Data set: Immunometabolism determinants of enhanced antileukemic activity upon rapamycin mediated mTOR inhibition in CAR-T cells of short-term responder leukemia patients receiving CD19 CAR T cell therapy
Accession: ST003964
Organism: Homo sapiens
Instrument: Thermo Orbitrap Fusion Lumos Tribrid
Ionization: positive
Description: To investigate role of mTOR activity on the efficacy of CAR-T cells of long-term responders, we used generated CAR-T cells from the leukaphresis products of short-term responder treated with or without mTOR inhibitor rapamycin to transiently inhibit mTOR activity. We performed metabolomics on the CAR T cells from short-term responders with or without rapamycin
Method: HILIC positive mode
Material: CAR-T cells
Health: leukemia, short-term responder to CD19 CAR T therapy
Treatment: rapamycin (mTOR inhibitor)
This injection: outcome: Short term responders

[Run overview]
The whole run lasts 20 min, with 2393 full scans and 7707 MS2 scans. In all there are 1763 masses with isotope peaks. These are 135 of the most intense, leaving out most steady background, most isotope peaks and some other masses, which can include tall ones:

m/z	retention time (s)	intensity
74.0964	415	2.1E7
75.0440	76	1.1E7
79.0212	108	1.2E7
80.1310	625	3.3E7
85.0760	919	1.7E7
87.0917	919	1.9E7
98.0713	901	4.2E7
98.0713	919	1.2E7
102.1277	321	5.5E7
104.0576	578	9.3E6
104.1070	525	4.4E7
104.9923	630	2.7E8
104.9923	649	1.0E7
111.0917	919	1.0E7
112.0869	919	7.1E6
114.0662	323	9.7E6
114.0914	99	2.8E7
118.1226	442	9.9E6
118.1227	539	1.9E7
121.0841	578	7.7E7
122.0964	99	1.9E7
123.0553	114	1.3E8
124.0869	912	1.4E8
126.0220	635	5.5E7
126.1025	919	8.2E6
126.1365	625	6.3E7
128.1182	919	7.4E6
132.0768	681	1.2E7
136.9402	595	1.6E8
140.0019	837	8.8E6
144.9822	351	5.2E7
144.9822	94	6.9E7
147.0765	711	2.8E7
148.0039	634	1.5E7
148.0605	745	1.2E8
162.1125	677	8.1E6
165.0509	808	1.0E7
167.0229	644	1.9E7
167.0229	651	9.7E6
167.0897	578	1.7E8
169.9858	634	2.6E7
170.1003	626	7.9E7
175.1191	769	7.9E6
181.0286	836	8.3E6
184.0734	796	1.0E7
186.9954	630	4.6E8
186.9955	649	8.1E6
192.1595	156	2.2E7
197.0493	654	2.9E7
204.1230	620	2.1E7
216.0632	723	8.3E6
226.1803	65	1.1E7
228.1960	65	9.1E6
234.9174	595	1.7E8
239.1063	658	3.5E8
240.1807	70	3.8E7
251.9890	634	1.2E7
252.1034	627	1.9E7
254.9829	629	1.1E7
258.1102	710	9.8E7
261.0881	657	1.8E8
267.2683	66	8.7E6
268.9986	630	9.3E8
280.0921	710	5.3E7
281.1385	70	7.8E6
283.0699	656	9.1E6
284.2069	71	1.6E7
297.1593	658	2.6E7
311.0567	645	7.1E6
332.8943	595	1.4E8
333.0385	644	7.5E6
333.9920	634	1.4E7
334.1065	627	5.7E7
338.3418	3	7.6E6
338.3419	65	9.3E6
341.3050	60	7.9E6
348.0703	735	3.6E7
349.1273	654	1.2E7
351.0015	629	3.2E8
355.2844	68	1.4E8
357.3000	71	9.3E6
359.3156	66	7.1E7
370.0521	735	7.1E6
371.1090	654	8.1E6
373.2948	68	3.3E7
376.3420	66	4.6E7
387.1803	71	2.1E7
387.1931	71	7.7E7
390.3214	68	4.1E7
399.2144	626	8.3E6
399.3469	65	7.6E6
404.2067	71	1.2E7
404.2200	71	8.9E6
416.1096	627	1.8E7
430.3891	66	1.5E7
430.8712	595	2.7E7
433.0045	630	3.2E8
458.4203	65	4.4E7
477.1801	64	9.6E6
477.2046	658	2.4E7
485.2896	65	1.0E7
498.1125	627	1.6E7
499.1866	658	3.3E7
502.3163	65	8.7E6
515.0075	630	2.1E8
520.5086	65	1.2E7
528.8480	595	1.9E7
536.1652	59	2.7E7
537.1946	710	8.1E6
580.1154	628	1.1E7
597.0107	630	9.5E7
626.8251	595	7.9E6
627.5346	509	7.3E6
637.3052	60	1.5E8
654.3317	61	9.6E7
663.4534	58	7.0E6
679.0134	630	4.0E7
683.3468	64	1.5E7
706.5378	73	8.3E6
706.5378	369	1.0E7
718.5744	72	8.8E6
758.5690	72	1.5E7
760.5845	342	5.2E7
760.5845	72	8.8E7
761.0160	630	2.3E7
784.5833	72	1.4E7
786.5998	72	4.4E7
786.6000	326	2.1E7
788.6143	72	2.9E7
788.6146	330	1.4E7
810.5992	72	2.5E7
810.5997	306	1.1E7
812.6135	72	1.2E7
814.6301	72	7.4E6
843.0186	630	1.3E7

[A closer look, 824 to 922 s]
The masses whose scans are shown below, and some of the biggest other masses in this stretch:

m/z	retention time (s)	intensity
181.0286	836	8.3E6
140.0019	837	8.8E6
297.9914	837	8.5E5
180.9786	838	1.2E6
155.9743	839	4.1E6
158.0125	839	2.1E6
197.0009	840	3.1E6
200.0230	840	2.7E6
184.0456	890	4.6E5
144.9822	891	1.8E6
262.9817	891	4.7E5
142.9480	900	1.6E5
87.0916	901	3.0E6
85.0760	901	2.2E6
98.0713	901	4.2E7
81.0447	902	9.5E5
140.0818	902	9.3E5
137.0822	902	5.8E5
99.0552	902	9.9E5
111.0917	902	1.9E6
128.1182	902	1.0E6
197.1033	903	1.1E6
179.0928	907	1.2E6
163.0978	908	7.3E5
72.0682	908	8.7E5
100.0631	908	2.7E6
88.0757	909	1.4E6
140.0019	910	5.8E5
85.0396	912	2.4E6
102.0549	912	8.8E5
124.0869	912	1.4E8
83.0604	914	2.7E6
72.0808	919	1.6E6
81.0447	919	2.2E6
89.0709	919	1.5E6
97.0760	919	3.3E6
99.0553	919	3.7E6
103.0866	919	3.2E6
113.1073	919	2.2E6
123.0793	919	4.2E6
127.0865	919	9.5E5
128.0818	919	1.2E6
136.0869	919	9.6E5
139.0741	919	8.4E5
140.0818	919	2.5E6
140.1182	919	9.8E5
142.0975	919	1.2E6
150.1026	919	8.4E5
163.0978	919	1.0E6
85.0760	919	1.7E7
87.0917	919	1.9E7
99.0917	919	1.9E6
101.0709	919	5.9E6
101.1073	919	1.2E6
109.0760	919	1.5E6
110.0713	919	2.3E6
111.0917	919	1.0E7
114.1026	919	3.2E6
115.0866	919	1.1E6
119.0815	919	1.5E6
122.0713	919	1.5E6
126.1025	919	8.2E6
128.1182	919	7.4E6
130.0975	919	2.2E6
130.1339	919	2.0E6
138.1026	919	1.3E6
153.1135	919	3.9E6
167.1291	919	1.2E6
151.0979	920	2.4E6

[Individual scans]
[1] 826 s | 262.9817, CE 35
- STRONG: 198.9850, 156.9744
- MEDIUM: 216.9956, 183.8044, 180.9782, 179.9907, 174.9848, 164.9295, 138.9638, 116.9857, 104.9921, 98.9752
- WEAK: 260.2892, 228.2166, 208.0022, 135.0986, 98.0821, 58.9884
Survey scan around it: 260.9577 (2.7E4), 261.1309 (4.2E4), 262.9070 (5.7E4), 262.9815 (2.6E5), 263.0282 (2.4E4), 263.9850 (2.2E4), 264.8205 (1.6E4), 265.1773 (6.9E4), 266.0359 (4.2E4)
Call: Likely inorganic or metal-containing ion. Confidence 0.80.

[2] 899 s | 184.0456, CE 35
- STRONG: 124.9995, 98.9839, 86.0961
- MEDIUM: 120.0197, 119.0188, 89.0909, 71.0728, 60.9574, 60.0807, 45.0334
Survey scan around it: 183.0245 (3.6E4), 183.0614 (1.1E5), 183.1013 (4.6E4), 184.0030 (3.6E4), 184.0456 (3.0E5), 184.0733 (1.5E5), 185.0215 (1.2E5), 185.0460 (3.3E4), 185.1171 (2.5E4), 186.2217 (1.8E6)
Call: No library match. No formula scored well.

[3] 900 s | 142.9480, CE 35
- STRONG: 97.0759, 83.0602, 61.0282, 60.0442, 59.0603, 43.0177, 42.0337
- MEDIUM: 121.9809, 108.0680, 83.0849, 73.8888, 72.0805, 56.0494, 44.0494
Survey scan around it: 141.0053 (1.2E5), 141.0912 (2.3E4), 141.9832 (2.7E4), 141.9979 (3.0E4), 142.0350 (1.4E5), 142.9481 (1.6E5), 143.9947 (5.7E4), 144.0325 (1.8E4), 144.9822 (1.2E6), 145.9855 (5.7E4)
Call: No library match. No formula scored well.

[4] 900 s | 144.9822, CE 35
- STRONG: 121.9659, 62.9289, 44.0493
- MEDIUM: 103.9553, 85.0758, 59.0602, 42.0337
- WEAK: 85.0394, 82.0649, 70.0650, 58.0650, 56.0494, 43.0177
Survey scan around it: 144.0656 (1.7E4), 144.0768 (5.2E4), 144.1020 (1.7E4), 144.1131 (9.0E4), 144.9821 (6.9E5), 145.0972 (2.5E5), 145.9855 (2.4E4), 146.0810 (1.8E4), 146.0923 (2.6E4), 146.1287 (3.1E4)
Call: Likely inorganic or metal-containing ion. This scan alone may not settle the call. Confidence 0.78.

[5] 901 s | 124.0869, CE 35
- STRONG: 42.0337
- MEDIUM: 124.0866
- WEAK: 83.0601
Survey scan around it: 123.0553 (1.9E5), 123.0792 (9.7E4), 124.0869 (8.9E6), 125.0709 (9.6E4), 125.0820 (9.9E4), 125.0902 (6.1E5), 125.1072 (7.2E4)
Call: Likely formula C6H9N3 ([M+H]+, ion C6H10N3+). Confidence 0.72.
Peak formulas, by exact mass:
42.0337: C2H4N+ loss of C4H6N2
124.0866: C6H10N3+ (precursor)

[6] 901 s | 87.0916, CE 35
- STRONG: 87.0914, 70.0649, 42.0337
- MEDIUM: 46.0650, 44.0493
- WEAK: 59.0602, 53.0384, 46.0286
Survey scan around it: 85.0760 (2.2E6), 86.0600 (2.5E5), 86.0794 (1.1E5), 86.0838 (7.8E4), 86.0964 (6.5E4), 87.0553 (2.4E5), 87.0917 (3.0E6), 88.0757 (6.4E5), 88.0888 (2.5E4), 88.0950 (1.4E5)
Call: Likely formula C4H10N2 ([M+H]+, ion C4H11N2+). Confidence 0.99.
Candidates for C4H10N2 [M+H]+, with the chance of each:
8% N'-ethylethene-1,2-diamine, CCNC=CN
8% Piperazine, C1CNCCN1
4% N'-ethylethanimidamide, CCN=C(C)N
80% other
Peak formulas, by exact mass:
42.0337: C2H4N+ loss of C2H7N
44.0493: C2H6N+ loss of C2H5N
46.0650: C2H8N+ loss of C2H3N
59.0602: C2H7N2+ loss of C2H4
70.0649: C4H8N+ loss of NH3
87.0914: C4H11N2+ (precursor)

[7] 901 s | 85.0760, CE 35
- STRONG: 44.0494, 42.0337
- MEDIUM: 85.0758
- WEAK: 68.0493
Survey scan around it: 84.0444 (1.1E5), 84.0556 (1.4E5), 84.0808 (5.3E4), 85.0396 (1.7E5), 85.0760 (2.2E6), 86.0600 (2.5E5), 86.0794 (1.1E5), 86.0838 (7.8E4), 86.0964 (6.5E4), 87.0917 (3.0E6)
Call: Ion formula C4H9N2+; adduct and structure open. Confidence 0.99.
Peak formulas, by exact mass:
42.0337: C2H4N+ loss of C2H5N
44.0494: C2H6N+ loss of C2H3N
68.0493: C4H6N+ loss of NH3
85.0758: C4H9N2+ (precursor)

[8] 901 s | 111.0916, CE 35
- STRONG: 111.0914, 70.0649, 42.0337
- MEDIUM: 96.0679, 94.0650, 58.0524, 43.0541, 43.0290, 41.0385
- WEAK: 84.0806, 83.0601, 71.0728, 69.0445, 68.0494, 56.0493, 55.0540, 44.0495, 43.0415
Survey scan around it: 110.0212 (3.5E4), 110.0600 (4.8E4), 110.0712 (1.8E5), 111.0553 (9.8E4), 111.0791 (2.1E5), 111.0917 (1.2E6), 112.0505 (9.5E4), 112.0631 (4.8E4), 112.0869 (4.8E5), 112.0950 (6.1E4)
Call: Ion formula C6H11N2+; adduct and structure open. Confidence 1.00.
Peak formulas, by exact mass:
41.0385: C3H5+ loss of C3H6N2
42.0337: C2H4N+ loss of C4H7N
43.0541: C3H7+ loss of C3H4N2
55.0540: C4H7+ loss of C2H4N2
56.0493: C3H6N+ loss of C3H5N
68.0494: C4H6N+ loss of C2H5N
69.0445: C3H5N2+ loss of C3H6
70.0649: C4H8N+ loss of C2H3N
83.0601: C4H7N2+ loss of C2H4
84.0806: C5H10N+ loss of HCN
94.0650: C6H8N+ loss of NH3
111.0914: C6H11N2+ (precursor)

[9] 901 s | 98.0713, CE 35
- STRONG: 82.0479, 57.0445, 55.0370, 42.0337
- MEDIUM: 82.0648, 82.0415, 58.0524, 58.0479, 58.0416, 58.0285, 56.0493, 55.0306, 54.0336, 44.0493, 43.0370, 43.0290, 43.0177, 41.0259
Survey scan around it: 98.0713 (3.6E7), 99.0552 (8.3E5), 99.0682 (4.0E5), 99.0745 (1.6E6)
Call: Ion formula C4H8N3+; adduct and structure open. Confidence 0.98.
Peak formulas, by exact mass:
42.0337: C2H4N+ loss of C2H4N2
44.0493: C2H6N+ loss of C2H2N2
54.0336: C3H4N+ loss of CH4N2
56.0493: C3H6N+ loss of CH2N2
57.0445: C2H5N2+ loss of C2H3N

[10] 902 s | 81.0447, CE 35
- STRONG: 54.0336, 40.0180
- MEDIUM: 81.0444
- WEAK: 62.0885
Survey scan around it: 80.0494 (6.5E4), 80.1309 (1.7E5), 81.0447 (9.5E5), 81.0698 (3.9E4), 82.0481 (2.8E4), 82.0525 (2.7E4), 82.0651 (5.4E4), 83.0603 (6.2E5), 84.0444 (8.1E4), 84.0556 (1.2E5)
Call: Ion formula C4H5N2+; adduct and structure open. Confidence 1.00.
Peak formulas, by exact mass:
40.0180: C2H2N+ loss of C2H3N
54.0336: C3H4N+ loss of HCN
81.0444: C4H5N2+ (precursor)

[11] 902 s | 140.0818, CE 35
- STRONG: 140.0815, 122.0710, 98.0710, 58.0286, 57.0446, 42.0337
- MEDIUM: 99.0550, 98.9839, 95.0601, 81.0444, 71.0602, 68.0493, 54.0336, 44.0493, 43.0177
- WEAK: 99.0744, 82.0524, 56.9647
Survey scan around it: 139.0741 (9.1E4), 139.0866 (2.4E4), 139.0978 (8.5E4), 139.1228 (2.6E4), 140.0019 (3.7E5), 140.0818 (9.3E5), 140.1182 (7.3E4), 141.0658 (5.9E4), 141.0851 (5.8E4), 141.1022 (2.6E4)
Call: Likely formula C6H9N3O ([M+H]+, ion C6H10N3O+). Confidence 0.94. Class: Organonitrogen compounds.
Candidates for C6H9N3O [M+H]+, with the chance of each:
6% N-(1-methylpyrazol-4-yl)acetamide, CC(=O)Nc1cnn(C)c1
6% N-(2-methyl-1H-imidazol-5-yl)acetamide, CC(=O)Nc1cnc(C)[nH]1
88% other
Peak formulas, by exact mass:
42.0337: C2H4N+ loss of C4H6N2O
43.0177: C2H3O+ loss of C4H7N3
44.0493: C2H6N+ loss of C4H4N2O
54.0336: C3H4N+ loss of C3H6N2O
57.0446: C2H5N2+ loss of C4H5NO
58.0286: C2H4NO+ loss of C4H6N2
68.0493: C4H6N+ loss of C2H4N2O
71.0602: C3H7N2+ loss of C3H3NO
81.0444: C4H5N2+ loss of C2H5NO
95.0601: C5H7N2+ loss of CH3NO
98.0710: C4H8N3+ loss of C2H2O
99.0550: C4H7N2O+ loss of C2H3N
122.0710: C6H8N3+ loss of H2O
140.0815: C6H10N3O+ (precursor)

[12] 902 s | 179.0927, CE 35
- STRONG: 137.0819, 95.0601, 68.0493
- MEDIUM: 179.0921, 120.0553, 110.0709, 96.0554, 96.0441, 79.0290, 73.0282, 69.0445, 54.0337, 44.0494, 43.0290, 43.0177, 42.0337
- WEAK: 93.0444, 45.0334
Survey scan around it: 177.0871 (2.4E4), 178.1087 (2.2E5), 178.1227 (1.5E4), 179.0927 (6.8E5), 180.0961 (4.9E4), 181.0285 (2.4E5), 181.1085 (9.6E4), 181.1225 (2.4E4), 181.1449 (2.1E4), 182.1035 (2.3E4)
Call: Ion formula C8H11N4O+; adduct and structure open. Confidence 0.99.
Peak formulas, by exact mass:
42.0337: C2H4N+
43.0177: C2H3O+
44.0494: C2H6N+
45.0334: C2H5O+
54.0337: C3H4N+
68.0493: C4H6N+
69.0445: C3H5N2+
79.0290: C4H3N2+
93.0444: C5H5N2+ loss of C3H6N2O
95.0601: C5H7N2+ loss of C3H4N2O
96.0441: C5H6NO+ loss of C3H5N3
96.0554: C4H6N3+ loss of C4H5NO
110.0709: C5H8N3+ loss of C3H3NO
120.0553: C6H6N3+ loss of C2H5NO
137.0819: C6H9N4+ loss of C2H2O
179.0921: C8H11N4O+ (precursor)

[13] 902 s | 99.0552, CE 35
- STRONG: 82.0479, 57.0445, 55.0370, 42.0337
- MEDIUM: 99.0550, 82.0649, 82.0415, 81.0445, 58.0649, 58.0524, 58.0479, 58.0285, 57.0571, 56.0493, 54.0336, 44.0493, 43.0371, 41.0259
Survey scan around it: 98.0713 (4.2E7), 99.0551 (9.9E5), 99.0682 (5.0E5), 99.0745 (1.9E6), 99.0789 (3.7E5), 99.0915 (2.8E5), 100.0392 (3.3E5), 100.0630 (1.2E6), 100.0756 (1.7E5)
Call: Likely formula C4H6N2O ([M+H]+, ion C4H7N2O+). Confidence 0.82. The spectrum may be mixed.
Peak formulas, by exact mass:
42.0337: C2H4N+ loss of C2H3NO
44.0493: C2H6N+ loss of C2HNO
54.0336: C3H4N+ loss of CH3NO
56.0493: C3H6N+ loss of HNCO
57.0445: C2H5N2+ loss of C2H2O
58.0285: C2H4NO+ loss of C2H3N
81.0445: C4H5N2+ loss of H2O
99.0550: C4H7N2O+ (precursor)

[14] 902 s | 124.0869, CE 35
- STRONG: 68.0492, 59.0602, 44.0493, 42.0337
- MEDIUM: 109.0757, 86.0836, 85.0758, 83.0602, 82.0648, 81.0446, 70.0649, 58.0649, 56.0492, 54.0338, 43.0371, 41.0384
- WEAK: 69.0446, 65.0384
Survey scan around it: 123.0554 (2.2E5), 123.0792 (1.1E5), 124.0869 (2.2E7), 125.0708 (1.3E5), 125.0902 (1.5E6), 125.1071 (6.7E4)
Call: Ion formula C6H10N3+; adduct and structure open. Confidence 0.98.
Peak formulas, by exact mass:
41.0384: C3H5+ loss of C3H5N3
42.0337: C2H4N+ loss of C4H6N2
44.0493: C2H6N+ loss of C4H4N2
54.0338: C3H4N+ loss of C3H6N2
56.0492: C3H6N+ loss of C3H4N2
58.0649: C3H8N+ loss of C3H2N2
59.0602: C2H7N2+ loss of C4H3N
65.0384: C5H5+ loss of CH5N3
68.0492: C4H6N+ loss of C2H4N2
69.0446: C3H5N2+ loss of C3H5N
70.0649: C4H8N+ loss of C2H2N2
81.0446: C4H5N2+ loss of C2H5N
82.0648: C5H8N+ loss of CH2N2
83.0602: C4H7N2+ loss of C2H3N
85.0758: C4H9N2+ loss of C2HN

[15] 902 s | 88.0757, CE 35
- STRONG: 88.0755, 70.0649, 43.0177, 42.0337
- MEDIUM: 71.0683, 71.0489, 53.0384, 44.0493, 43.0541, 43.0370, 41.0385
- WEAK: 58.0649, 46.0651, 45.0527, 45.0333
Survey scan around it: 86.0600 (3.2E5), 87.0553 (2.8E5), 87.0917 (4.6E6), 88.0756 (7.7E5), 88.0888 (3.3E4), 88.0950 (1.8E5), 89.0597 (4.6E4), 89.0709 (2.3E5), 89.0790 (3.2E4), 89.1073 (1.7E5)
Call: Ion formula C4H10NO+; adduct and structure open. Confidence 1.00.
Peak formulas, by exact mass:
41.0385: C3H5+ loss of CH5NO
42.0337: C2H4N+ loss of C2H6O
43.0177: C2H3O+ loss of C2H7N
43.0541: C3H7+ loss of CH3NO
44.0493: C2H6N+ loss of C2H4O
53.0384: C4H5+ loss of H2O + NH3
58.0649: C3H8N+ loss of CH2O
70.0649: C4H8N+ loss of H2O
71.0489: C4H7O+ loss of NH3
88.0755: C4H10NO+ (precursor)

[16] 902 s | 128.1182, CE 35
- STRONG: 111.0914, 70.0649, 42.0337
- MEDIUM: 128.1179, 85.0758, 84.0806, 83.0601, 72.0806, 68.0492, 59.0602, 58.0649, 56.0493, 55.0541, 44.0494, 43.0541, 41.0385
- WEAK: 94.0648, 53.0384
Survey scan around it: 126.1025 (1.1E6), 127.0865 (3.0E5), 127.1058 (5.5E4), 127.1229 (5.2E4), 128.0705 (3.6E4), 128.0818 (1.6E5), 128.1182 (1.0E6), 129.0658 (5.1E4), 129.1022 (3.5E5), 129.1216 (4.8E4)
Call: Likely formula C6H13N3 ([M+H]+, ion C6H14N3+). Confidence 0.98.
Peak formulas, by exact mass:
41.0385: C3H5+ loss of C3H9N3
42.0337: C2H4N+ loss of C4H10N2
43.0541: C3H7+ loss of C3H7N3
44.0494: C2H6N+ loss of C4H8N2
55.0541: C4H7+ loss of C2H7N3
56.0493: C3H6N+ loss of C3H8N2
58.0649: C3H8N+ loss of C3H6N2
59.0602: C2H7N2+ loss of C4H7N
68.0492: C4H6N+ loss of C2H8N2
70.0649: C4H8N+ loss of C2H6N2
72.0806: C4H10N+ loss of C2H4N2
83.0601: C4H7N2+ loss of C2H7N
84.0806: C5H10N+ loss of CH4N2
85.0758: C4H9N2+ loss of C2H5N
111.0914: C6H11N2+ loss of NH3
128.1179: C6H14N3+ (precursor)

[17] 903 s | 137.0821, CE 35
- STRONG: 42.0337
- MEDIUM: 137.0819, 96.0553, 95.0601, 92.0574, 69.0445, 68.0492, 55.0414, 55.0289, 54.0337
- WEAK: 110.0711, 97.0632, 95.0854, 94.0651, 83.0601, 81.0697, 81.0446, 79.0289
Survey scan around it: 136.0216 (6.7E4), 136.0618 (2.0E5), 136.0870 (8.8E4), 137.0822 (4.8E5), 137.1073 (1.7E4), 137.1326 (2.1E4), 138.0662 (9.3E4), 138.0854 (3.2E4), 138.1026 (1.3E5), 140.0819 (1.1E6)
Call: Likely formula C6H8N4 ([M+H]+, ion C6H9N4+). Confidence 0.91.
Peak formulas, by exact mass:
42.0337: C2H4N+ loss of C4H5N3
54.0337: C3H4N+ loss of C3H5N3
55.0289: C2H3N2+ loss of C4H6N2
68.0492: C4H6N+ loss of C2H3N3
69.0445: C3H5N2+ loss of C3H4N2
95.0601: C5H7N2+ loss of CH2N2
96.0553: C4H6N3+ loss of C2H3N
110.0711: C5H8N3+ loss of HCN
137.0819: C6H9N4+ (precursor)

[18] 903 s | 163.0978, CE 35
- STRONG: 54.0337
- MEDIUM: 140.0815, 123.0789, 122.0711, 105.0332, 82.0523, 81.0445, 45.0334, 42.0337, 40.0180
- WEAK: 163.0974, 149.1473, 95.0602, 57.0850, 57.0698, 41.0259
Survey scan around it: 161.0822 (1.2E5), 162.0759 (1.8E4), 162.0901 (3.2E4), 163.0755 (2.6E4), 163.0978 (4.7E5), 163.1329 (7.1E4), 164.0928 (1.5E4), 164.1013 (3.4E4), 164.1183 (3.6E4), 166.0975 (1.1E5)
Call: Ion formula C8H11N4+; adduct and structure open. Confidence 1.00.
Peak formulas, by exact mass:
40.0180: C2H2N+
42.0337: C2H4N+
54.0337: C3H4N+
57.0698: C4H9+
81.0445: C4H5N2+ loss of C4H6N2
122.0711: C6H8N3+ loss of C2H3N
163.0974: C8H11N4+ (precursor)

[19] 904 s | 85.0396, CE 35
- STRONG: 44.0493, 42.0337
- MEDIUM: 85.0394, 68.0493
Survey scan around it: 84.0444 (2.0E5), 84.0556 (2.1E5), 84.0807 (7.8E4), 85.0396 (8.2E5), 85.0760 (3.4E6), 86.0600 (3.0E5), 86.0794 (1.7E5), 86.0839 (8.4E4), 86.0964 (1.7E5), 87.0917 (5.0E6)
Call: Likely formula C3H4N2O ([M+H]+, ion C3H5N2O+). Confidence 0.86. The spectrum may be mixed.
Candidates for C3H4N2O [M+H]+, with the chance of each:
10% 2-methyl-1,3,4-oxadiazole, Cc1nnco1
90% other
Peak formulas, by exact mass:
42.0337: C2H4N+ loss of HNCO
85.0394: C3H5N2O+ (precursor)

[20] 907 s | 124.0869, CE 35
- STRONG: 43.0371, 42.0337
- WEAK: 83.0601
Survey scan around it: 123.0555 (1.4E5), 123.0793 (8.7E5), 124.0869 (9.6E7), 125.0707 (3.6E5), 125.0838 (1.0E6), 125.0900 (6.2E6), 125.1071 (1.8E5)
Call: [M+H]+ of C6H9N3; best candidate, uncertain: 3,3'-Iminobispropanenitrile, N#CCCNCCC#N. Confidence 0.62. Class: Organonitrogen compounds.
Candidates for C6H9N3 [M+H]+, with the chance of each:
62% 3,3'-Iminobispropanenitrile, N#CCCNCCC#N
10% 2-amino-4,6-dimethylpyrimidine, Cc1cc(C)nc(N)n1
3% 2,5-dimethylpyrimidin-4-amine, Cc1ncc(C)c(N)n1
25% other
Peak formulas, by exact mass:
42.0337: C2H4N+ loss of C4H6N2

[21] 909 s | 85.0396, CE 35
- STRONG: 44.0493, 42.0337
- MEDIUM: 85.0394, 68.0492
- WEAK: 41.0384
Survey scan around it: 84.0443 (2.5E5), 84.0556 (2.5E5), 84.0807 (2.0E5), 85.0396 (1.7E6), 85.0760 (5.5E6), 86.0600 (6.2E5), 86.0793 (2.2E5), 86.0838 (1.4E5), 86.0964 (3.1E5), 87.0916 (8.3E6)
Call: Likely formula C3H4N2O ([M+H]+, ion C3H5N2O+). Confidence 0.86. The spectrum may be mixed.
Candidates for C3H4N2O [M+H]+, with the chance of each:
10% 2-methyl-1,3,4-oxadiazole, Cc1nnco1
90% other
Peak formulas, by exact mass:
42.0337: C2H4N+ loss of HNCO
85.0394: C3H5N2O+ (precursor)

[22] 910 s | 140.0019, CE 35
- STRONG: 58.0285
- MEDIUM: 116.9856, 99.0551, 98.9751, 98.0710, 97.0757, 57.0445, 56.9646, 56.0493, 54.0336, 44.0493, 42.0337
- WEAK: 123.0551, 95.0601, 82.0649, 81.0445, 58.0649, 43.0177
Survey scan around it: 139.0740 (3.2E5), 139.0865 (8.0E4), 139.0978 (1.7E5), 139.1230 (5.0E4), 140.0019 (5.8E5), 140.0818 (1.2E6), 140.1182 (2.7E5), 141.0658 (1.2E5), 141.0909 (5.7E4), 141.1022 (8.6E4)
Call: Likely inorganic or metal-containing ion. This scan alone may not settle the call. Confidence 0.78. The spectrum may be mixed.

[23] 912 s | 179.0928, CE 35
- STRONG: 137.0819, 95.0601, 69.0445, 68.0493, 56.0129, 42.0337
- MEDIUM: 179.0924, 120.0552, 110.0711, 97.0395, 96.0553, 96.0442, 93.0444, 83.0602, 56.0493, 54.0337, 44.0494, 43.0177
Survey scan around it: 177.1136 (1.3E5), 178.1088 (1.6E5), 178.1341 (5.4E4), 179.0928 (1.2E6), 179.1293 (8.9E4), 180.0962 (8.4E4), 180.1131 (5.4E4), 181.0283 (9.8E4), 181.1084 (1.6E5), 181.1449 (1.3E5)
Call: Likely formula C8H10N4O ([M+H]+, ion C8H11N4O+). Confidence 0.85.
Peak formulas, by exact mass:
42.0337: C2H4N+
43.0177: C2H3O+
44.0494: C2H6N+
54.0337: C3H4N+
56.0129: C2H2NO+
56.0493: C3H6N+
68.0493: C4H6N+
69.0445: C3H5N2+
83.0602: C4H7N2+ loss of C4H4N2O
93.0444: C5H5N2+ loss of C3H6N2O
95.0601: C5H7N2+ loss of C3H4N2O
96.0442: C5H6NO+ loss of C3H5N3
96.0553: C4H6N3+ loss of C4H5NO
97.0395: C4H5N2O+ loss of C4H6N2
110.0711: C5H8N3+ loss of C3H3NO
120.0552: C6H6N3+ loss of C2H5NO
137.0819: C6H9N4+ loss of C2H2O
179.0924: C8H11N4O+ (precursor)

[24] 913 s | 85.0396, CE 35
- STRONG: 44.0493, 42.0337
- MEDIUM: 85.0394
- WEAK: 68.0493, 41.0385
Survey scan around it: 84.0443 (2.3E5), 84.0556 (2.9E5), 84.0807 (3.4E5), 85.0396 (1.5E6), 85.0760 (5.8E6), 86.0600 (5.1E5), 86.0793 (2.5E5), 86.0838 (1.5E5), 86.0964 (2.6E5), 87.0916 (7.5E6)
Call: Likely formula C3H4N2O ([M+H]+, ion C3H5N2O+). Confidence 0.86. The spectrum may be mixed.
Candidates for C3H4N2O [M+H]+, with the chance of each:
10% 2-methyl-1,3,4-oxadiazole, Cc1nnco1
90% other
Peak formulas, by exact mass:
42.0337: C2H4N+ loss of HNCO
85.0394: C3H5N2O+ (precursor)

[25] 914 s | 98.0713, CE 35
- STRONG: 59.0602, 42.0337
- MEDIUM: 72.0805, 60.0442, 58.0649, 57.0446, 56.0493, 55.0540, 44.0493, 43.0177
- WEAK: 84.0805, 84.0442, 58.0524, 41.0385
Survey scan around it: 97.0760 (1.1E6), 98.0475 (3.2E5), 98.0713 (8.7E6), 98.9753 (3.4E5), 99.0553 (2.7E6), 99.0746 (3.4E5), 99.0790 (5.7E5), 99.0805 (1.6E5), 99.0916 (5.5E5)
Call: Best ion formula, uncertain: C4H8N3+. Confidence 0.76.
Peak formulas, by exact mass:
42.0337: C2H4N+ loss of C2H4N2
44.0493: C2H6N+ loss of C2H2N2
56.0493: C3H6N+ loss of CH2N2
57.0446: C2H5N2+ loss of C2H3N
58.0649: C3H8N+ loss of CN2
59.0602: C2H7N2+ loss of C2HN

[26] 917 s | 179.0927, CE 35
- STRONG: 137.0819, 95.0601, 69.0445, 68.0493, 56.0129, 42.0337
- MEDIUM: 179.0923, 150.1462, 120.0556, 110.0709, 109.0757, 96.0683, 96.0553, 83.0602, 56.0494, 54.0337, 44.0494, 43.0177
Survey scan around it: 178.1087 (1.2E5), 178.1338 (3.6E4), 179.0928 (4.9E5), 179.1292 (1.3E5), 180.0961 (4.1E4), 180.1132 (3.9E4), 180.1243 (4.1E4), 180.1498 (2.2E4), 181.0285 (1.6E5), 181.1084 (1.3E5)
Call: Likely formula C8H10N4O ([M+H]+, ion C8H11N4O+). Confidence 0.83.
Peak formulas, by exact mass:
42.0337: C2H4N+
43.0177: C2H3O+
44.0494: C2H6N+
54.0337: C3H4N+
56.0129: C2H2NO+
56.0494: C3H6N+
68.0493: C4H6N+
69.0445: C3H5N2+
83.0602: C4H7N2+ loss of C4H4N2O
95.0601: C5H7N2+ loss of C3H4N2O
96.0553: C4H6N3+ loss of C4H5NO
109.0757: C6H9N2+ loss of C2H2N2O
110.0709: C5H8N3+ loss of C3H3NO
120.0556: C6H6N3+ loss of C2H5NO
137.0819: C6H9N4+ loss of C2H2O
179.0923: C8H11N4O+ (precursor)

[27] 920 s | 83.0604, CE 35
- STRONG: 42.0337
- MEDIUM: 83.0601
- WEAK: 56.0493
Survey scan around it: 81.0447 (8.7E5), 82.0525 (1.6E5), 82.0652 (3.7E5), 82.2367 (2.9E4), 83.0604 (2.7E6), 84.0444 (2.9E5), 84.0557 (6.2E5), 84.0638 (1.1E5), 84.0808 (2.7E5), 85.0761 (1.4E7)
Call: Ion formula C4H7N2+; adduct and structure open. Confidence 0.99.
Peak formulas, by exact mass:
42.0337: C2H4N+ loss of C2H3N
56.0493: C3H6N+ loss of HCN
83.0601: C4H7N2+ (precursor)

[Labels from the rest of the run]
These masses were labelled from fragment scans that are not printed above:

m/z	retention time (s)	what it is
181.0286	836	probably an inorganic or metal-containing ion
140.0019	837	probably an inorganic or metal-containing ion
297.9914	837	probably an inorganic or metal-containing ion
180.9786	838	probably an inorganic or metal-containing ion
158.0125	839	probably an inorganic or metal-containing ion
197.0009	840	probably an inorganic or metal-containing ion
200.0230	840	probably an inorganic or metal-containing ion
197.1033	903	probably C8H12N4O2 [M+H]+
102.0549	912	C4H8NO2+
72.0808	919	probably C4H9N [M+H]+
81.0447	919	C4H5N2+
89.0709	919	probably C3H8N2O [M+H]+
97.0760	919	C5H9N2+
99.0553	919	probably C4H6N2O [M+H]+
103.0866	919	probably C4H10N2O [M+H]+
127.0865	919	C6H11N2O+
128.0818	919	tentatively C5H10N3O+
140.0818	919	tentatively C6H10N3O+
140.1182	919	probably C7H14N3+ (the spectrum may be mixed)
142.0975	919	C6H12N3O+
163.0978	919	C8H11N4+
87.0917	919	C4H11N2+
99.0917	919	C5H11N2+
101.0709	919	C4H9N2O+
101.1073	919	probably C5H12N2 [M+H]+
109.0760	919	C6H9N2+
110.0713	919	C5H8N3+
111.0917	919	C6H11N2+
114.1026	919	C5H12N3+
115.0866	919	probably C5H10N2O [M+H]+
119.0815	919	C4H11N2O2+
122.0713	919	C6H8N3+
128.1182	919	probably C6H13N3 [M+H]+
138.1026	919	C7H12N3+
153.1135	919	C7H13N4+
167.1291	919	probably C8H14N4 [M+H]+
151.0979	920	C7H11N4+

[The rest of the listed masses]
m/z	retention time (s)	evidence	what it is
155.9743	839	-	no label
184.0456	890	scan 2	no label
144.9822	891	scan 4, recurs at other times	probably an inorganic or metal-containing ion (perhaps background, or a peak's tail)
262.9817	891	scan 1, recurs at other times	probably an inorganic or metal-containing ion (perhaps background, or a peak's tail)
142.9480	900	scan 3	no label
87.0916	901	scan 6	probably C4H10N2 [M+H]+
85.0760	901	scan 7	C4H9N2+
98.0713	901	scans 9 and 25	C4H8N3+
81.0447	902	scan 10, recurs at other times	C4H5N2+ (perhaps background, or a peak's tail)
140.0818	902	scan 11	probably C6H9N3O [M+H]+
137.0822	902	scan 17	probably C6H8N4 [M+H]+
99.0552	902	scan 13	probably C4H6N2O [M+H]+ (the spectrum may be mixed)
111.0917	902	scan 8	C6H11N2+
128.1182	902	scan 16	probably C6H13N3 [M+H]+
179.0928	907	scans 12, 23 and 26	probably C8H10N4O [M+H]+
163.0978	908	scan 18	C8H11N4+
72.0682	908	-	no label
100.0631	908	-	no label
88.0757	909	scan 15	C4H10NO+
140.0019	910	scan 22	probably an inorganic or metal-containing ion
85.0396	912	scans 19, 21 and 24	probably C3H4N2O [M+H]+ (the spectrum may be mixed)
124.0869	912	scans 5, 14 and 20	tentatively 3,3'-Iminobispropanenitrile, C6H9N3 [M+H]+
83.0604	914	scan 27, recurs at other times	C4H7N2+ (perhaps background, or a peak's tail)
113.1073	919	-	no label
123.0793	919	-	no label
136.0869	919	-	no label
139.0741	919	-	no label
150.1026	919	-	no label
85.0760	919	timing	probably [M+H-H2O]+ of the molecule that gives 103.0866 (C4H10N2O)
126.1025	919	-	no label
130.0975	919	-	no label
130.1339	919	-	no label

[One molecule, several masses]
- At 919 s, 2 masses probably come from one molecule, C4H10N2O: 103.0866 [M+H]+ and 85.0760 [M+H-H2O]+.